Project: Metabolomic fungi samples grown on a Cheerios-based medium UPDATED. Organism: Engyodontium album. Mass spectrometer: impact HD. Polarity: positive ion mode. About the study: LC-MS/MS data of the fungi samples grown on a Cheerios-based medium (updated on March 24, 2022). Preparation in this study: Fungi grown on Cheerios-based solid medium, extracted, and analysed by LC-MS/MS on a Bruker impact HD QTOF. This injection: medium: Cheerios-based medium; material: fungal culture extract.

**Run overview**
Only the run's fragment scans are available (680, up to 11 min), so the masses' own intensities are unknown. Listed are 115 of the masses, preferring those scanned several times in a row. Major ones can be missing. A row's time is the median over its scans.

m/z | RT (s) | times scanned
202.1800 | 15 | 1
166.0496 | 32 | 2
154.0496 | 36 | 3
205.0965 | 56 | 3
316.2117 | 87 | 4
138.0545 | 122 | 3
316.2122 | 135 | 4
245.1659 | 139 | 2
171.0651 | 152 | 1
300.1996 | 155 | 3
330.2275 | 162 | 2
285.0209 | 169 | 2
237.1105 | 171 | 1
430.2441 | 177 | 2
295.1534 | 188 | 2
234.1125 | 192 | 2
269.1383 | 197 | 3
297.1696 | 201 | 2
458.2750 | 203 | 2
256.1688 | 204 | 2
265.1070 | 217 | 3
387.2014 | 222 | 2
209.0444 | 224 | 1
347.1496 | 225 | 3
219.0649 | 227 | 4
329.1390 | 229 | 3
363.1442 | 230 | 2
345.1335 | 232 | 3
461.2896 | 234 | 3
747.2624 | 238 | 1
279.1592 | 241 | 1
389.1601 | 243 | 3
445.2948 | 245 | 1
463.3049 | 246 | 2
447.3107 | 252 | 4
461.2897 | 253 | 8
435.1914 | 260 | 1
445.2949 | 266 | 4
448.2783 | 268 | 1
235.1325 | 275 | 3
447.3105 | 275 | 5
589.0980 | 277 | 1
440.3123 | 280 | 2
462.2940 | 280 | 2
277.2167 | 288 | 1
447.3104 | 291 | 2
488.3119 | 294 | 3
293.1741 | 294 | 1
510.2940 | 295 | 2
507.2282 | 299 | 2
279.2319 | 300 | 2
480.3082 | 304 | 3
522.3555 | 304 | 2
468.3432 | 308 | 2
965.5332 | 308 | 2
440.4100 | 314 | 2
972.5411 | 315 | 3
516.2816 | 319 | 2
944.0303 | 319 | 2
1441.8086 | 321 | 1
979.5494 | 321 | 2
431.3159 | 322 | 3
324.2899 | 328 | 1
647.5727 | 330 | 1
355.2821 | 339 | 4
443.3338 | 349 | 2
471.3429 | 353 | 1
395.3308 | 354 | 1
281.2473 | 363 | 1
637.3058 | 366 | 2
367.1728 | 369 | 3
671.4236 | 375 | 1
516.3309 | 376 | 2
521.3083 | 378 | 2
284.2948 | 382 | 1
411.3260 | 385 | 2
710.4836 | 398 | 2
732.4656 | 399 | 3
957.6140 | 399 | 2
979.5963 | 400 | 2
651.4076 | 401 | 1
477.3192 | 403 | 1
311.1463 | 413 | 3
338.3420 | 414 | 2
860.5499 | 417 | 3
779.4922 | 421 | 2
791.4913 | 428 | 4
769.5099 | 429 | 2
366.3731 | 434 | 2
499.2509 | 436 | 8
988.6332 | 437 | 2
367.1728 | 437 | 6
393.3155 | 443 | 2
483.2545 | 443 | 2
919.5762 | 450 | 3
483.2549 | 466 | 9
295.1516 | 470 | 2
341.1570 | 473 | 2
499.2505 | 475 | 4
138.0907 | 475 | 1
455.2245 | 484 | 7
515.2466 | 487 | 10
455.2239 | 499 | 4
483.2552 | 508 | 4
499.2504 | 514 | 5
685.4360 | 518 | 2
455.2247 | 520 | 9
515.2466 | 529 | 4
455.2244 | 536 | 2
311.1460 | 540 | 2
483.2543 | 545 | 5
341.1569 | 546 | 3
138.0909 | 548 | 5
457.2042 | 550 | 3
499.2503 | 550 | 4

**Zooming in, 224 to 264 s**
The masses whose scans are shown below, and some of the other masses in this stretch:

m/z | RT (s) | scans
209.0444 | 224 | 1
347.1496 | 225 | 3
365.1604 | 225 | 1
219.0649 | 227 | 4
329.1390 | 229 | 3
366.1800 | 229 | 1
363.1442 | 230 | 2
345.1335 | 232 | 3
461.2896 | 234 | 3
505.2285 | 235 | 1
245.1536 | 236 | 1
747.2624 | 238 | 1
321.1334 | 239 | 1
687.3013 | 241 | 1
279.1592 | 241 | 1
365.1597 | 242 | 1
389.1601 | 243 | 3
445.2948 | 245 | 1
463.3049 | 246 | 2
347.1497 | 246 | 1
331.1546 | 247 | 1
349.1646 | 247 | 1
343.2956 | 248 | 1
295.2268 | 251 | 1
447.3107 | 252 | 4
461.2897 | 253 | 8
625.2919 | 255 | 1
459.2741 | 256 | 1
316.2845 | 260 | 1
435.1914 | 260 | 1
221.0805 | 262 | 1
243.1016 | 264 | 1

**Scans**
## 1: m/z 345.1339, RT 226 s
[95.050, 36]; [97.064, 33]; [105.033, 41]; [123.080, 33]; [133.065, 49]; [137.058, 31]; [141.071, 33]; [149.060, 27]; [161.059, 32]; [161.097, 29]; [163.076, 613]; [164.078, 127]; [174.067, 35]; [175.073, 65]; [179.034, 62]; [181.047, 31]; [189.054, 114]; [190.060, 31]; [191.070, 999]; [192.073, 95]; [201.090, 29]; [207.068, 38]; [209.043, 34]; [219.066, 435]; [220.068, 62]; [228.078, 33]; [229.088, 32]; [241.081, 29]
Composition C19H21O6+; not identified further. Confidence 0.99.

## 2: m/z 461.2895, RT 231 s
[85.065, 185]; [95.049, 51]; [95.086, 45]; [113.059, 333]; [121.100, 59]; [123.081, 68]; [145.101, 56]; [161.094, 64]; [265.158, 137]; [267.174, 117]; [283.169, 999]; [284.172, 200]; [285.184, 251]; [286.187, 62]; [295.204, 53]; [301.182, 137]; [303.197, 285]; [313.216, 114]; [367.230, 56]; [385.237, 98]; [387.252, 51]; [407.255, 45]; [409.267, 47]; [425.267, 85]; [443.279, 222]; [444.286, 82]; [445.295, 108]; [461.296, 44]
Composition C27H41O6+; not identified further. Confidence 1.00.

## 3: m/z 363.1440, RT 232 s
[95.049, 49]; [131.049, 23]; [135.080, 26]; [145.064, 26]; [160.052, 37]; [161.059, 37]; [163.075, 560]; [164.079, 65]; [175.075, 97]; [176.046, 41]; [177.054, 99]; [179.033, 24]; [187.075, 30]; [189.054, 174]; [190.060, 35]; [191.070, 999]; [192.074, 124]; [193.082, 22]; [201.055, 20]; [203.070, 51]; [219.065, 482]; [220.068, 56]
[M+H]+ of C19H22O7; a weak lead is Cochliomycin D, COc1cc(O)c2c(c1)C=CCC(O)C(O)C(=O)C=CCC(C)OC2=O or something close to it. Confidence 0.52.
Possible structures for C19H22O7 [M+H]+ (probability): Cochliomycin D, COc1cc(O)c2c(c1)C=CCC(O)C(O)C(=O)C=CCC(C)OC2=O 0.41 | COc1cc(O)c2c(c1)C=CCC1OC(CC(=O)C1O)CC(C)OC2=O 0.04 | COc1cc(O)c2c(c1)C=CCC(O)C(O)C(=O)C=CC(C)COC2=O 0.03 | something else 0.52

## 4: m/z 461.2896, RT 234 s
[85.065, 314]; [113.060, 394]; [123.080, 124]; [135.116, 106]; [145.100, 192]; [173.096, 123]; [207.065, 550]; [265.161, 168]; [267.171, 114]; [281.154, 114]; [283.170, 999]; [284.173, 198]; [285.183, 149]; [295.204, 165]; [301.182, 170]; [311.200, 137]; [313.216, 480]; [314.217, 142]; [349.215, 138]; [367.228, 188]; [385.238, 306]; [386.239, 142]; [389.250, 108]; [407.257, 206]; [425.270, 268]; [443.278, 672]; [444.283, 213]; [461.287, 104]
Composition C27H41O6+; not identified further. Confidence 1.00.

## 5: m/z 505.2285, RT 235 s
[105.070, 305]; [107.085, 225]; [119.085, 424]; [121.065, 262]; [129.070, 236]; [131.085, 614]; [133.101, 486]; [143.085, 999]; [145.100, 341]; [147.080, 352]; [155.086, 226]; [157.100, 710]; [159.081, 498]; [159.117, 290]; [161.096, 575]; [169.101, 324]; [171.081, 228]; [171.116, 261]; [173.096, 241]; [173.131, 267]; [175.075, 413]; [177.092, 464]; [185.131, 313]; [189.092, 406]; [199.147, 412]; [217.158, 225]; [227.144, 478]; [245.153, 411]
Tentative composition C23H37O12+. Confidence 0.53.

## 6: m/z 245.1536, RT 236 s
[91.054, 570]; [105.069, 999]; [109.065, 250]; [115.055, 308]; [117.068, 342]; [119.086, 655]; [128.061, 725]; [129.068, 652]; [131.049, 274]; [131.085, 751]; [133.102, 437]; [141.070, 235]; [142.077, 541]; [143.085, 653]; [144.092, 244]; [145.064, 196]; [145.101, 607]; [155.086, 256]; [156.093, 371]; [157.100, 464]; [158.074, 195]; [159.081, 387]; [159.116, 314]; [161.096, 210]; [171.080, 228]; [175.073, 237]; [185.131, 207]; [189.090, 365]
Composition C16H21O2+; not identified further. Confidence 0.99.

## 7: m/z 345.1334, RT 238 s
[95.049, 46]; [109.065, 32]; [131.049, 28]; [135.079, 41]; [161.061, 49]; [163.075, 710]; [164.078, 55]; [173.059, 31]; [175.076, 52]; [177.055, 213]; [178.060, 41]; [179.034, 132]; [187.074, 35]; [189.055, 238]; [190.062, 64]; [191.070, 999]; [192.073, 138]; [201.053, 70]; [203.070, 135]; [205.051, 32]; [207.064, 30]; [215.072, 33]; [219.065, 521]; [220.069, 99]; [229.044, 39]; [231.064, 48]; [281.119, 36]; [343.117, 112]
Elutes with scan 3, and the two masses fit one molecule, C19H22O7, as [M+H]+ there and [M+H-H2O]+ here. That would make the ion C19H21O6+.

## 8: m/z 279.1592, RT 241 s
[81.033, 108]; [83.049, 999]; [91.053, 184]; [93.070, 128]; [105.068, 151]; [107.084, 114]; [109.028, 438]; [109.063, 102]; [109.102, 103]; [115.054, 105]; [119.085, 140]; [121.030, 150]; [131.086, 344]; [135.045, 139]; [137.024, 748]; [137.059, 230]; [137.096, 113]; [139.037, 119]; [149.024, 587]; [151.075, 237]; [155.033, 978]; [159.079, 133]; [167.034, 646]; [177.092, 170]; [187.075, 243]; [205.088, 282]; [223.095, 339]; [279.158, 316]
Likely formula C16H22O4 ([M+H]+, ion C16H23O4+). Confidence 0.95.

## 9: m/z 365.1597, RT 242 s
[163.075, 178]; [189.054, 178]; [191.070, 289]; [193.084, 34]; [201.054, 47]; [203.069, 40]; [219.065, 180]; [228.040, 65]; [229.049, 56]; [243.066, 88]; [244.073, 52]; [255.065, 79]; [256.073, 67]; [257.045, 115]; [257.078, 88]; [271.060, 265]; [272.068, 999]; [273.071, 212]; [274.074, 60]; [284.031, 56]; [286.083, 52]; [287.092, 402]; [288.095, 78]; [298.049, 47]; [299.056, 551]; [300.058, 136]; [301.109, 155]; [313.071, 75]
Likely formula C19H24O7 ([M+H]+, ion C19H25O7+). Much of the strong signal is not assigned to this ion.

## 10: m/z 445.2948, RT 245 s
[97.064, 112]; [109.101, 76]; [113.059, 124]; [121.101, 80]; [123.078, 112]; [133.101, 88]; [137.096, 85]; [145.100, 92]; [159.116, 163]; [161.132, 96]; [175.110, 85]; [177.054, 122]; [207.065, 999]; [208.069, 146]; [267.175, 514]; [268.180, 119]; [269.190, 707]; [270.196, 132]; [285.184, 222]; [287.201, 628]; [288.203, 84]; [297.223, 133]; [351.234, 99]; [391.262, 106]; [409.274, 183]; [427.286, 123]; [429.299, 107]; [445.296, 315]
Tentative composition C27H41O5+. Confidence 0.76.

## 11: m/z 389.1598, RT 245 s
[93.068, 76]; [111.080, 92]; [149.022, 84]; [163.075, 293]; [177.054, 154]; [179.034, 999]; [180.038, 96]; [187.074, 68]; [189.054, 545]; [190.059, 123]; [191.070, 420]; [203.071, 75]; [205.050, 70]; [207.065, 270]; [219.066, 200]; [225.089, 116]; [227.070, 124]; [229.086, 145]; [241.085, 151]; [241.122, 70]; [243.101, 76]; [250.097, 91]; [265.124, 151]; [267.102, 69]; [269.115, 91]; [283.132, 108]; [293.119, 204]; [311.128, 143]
Likely formula C21H24O7 ([M+H]+, ion C21H25O7+). Confidence 0.83.

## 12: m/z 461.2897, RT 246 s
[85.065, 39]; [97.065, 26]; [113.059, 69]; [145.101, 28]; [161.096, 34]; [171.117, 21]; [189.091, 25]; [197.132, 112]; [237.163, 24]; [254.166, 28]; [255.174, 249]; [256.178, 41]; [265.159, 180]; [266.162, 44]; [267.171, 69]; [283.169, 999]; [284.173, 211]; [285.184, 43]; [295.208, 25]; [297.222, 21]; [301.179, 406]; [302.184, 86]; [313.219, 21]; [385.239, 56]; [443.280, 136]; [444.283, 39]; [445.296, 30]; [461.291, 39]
Composition C27H41O6+; not identified further. Confidence 0.98.

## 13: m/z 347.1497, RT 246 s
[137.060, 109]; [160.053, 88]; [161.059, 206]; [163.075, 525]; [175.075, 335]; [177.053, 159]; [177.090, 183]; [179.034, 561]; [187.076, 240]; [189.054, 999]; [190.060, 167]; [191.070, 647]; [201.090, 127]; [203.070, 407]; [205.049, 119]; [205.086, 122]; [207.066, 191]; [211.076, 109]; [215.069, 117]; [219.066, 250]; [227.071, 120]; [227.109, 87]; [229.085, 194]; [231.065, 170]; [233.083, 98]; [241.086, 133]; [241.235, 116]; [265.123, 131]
Composition C19H23O6+; not identified further. Confidence 1.00.

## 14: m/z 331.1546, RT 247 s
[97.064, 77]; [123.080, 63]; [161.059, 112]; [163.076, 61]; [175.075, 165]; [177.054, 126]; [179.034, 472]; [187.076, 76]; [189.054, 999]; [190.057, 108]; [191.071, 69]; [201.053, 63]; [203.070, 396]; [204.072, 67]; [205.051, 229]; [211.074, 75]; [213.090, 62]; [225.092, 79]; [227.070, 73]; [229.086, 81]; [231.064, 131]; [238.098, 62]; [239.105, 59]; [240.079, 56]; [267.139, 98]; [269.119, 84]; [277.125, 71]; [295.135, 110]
Likely formula C19H22O5 ([M+H]+, ion C19H23O5+). Confidence 0.80.
Possible structures for C19H22O5 [M+H]+ (probability): COc1cc(O)c2c(c1)C=CCCCC(=O)C=CCC(C)OC2=O 0.08 | COc1cc(O)c2c(c1)C=CCCCC(=O)C=CC(C)COC2=O 0.05 | something else 0.87

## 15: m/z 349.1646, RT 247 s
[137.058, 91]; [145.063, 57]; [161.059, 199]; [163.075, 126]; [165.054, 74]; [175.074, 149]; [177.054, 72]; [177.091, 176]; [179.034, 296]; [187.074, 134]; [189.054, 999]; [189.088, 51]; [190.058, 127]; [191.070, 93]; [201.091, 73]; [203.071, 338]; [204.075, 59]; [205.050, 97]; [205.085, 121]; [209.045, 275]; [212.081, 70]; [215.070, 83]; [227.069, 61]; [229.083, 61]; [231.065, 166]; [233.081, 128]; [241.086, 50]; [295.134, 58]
[M+H]+ of C19H24O6; a weak lead is COc1cc(O)cc2c1C(=O)OC(C)CC=CC(O)C(O)CCC=C2 or something close to it. Confidence 0.51.

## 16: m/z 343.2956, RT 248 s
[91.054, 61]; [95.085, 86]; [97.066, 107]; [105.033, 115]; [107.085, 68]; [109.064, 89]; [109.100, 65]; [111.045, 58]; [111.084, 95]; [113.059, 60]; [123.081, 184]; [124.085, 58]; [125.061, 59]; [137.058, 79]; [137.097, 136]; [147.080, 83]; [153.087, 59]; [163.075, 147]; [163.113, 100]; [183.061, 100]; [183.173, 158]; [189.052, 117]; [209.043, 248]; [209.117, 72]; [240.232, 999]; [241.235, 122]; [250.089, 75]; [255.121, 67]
Composition C19H39N2O3+; not identified further. Confidence 0.91. Likely class: Carboxylic acids and derivatives.

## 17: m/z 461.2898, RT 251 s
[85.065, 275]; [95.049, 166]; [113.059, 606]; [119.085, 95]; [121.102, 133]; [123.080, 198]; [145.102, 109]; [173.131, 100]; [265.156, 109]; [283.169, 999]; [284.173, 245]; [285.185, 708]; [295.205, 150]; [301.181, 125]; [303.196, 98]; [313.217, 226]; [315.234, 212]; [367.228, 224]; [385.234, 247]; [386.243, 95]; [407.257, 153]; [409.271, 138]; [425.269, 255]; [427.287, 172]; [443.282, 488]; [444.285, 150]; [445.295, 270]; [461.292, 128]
Composition C27H41O6+; not identified further. Confidence 1.00.

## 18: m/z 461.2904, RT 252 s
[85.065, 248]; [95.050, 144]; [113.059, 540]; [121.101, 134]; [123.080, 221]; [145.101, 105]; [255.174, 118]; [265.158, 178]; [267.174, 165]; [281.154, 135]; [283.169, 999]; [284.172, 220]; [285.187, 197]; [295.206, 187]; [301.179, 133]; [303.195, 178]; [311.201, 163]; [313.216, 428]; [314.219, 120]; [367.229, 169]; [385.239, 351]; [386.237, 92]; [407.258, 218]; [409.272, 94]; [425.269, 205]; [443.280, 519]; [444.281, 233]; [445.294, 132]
Composition C27H41O6+; not identified further. Confidence 1.00.

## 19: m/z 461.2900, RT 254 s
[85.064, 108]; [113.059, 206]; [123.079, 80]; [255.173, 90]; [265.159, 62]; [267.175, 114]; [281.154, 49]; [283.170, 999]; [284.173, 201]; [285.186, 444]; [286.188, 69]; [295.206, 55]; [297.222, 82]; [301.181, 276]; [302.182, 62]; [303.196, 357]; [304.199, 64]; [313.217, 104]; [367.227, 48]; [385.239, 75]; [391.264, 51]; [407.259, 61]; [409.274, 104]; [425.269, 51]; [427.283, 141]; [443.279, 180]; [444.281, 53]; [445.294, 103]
Composition C27H41O6+; not identified further. Confidence 1.00.

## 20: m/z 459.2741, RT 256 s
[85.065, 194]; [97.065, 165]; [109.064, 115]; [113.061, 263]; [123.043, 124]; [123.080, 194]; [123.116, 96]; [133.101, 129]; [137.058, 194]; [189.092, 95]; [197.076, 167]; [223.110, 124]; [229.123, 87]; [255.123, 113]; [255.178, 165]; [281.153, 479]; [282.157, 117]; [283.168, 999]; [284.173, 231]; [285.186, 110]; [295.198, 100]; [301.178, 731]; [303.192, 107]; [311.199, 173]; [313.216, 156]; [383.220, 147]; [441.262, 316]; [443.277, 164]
Composition C27H39O6+; not identified further. Confidence 0.95.

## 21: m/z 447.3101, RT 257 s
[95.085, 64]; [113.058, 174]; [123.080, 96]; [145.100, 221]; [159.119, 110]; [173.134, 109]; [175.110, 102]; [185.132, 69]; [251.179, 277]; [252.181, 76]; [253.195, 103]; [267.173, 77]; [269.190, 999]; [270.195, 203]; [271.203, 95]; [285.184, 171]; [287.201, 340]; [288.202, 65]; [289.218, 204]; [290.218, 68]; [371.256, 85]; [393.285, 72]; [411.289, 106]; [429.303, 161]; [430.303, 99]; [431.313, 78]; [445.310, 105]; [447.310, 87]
Composition C27H43O5+; not identified further. Confidence 0.99.

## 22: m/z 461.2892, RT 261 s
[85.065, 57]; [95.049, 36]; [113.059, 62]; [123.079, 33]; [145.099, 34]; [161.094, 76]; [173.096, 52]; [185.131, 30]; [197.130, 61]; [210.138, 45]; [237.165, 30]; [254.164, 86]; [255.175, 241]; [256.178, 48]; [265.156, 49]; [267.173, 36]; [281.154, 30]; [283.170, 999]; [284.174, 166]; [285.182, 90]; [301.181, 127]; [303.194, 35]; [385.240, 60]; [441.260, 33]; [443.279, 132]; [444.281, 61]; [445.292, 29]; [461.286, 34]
Composition C27H41O6+; not identified further. Confidence 0.98.

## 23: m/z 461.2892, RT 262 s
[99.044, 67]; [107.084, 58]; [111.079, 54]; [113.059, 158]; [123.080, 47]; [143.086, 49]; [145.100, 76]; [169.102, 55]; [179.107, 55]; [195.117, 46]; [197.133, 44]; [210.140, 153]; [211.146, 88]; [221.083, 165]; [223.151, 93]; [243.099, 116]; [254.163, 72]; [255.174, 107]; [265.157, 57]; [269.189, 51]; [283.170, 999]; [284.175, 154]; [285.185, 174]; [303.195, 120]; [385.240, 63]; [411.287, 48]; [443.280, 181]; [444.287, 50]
Composition C27H41O6+; not identified further. Confidence 0.98.

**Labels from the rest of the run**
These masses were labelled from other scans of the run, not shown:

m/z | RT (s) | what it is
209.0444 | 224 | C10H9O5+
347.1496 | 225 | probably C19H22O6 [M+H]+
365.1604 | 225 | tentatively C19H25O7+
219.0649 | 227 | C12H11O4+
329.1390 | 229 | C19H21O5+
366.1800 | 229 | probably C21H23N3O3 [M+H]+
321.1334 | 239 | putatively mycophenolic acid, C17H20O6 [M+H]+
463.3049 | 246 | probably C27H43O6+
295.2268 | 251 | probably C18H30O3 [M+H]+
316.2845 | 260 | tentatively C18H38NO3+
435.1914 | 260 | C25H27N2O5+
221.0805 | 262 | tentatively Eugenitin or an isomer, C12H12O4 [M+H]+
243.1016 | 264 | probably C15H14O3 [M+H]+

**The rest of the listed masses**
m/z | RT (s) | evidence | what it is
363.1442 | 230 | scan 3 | tentatively Cochliomycin D or an isomer, C19H22O7 [M+H]+
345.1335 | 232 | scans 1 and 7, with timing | probably [M+H-H2O]+ of the molecule that gives 363.1442 (tentatively Cochliomycin D or an isomer)
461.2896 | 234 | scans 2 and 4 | C27H41O6+
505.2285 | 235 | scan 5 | tentatively C23H37O12+
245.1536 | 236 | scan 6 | C16H21O2+
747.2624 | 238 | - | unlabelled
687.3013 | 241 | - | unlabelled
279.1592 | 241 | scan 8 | probably C16H22O4 [M+H]+
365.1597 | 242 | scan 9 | probably C19H24O7 [M+H]+ (the spectrum may be mixed)
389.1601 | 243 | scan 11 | probably C21H24O7 [M+H]+
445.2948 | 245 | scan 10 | tentatively C27H41O5+
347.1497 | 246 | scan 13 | C19H23O6+
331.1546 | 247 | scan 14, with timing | probably [M+H-H2O]+ of the molecule that gives 349.1646 (tentatively COc1cc(O)cc2c1C(=O)OC(C)CC=CC(O)C(O)CCC=C2 or an isomer)
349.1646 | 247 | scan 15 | tentatively COc1cc(O)cc2c1C(=O)OC(C)CC=CC(O)C(O)CCC=C2 or an isomer, C19H24O6 [M+H]+
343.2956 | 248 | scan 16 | C19H39N2O3+
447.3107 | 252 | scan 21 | C27H43O5+
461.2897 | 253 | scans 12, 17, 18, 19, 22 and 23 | C27H41O6+
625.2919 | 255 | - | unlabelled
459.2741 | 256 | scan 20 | C27H39O6+

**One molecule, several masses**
- At 230 s, 2 masses probably come from one molecule, tentatively Cochliomycin D or an isomer (C19H22O7): 363.1442 [M+H]+ and 345.1335 [M+H-H2O]+.
- At 247 s, 2 masses probably come from one molecule, tentatively COc1cc(O)cc2c1C(=O)OC(C)CC=CC(O)C(O)CCC=C2 or an isomer (C19H24O6): 349.1646 [M+H]+ and 331.1546 [M+H-H2O]+.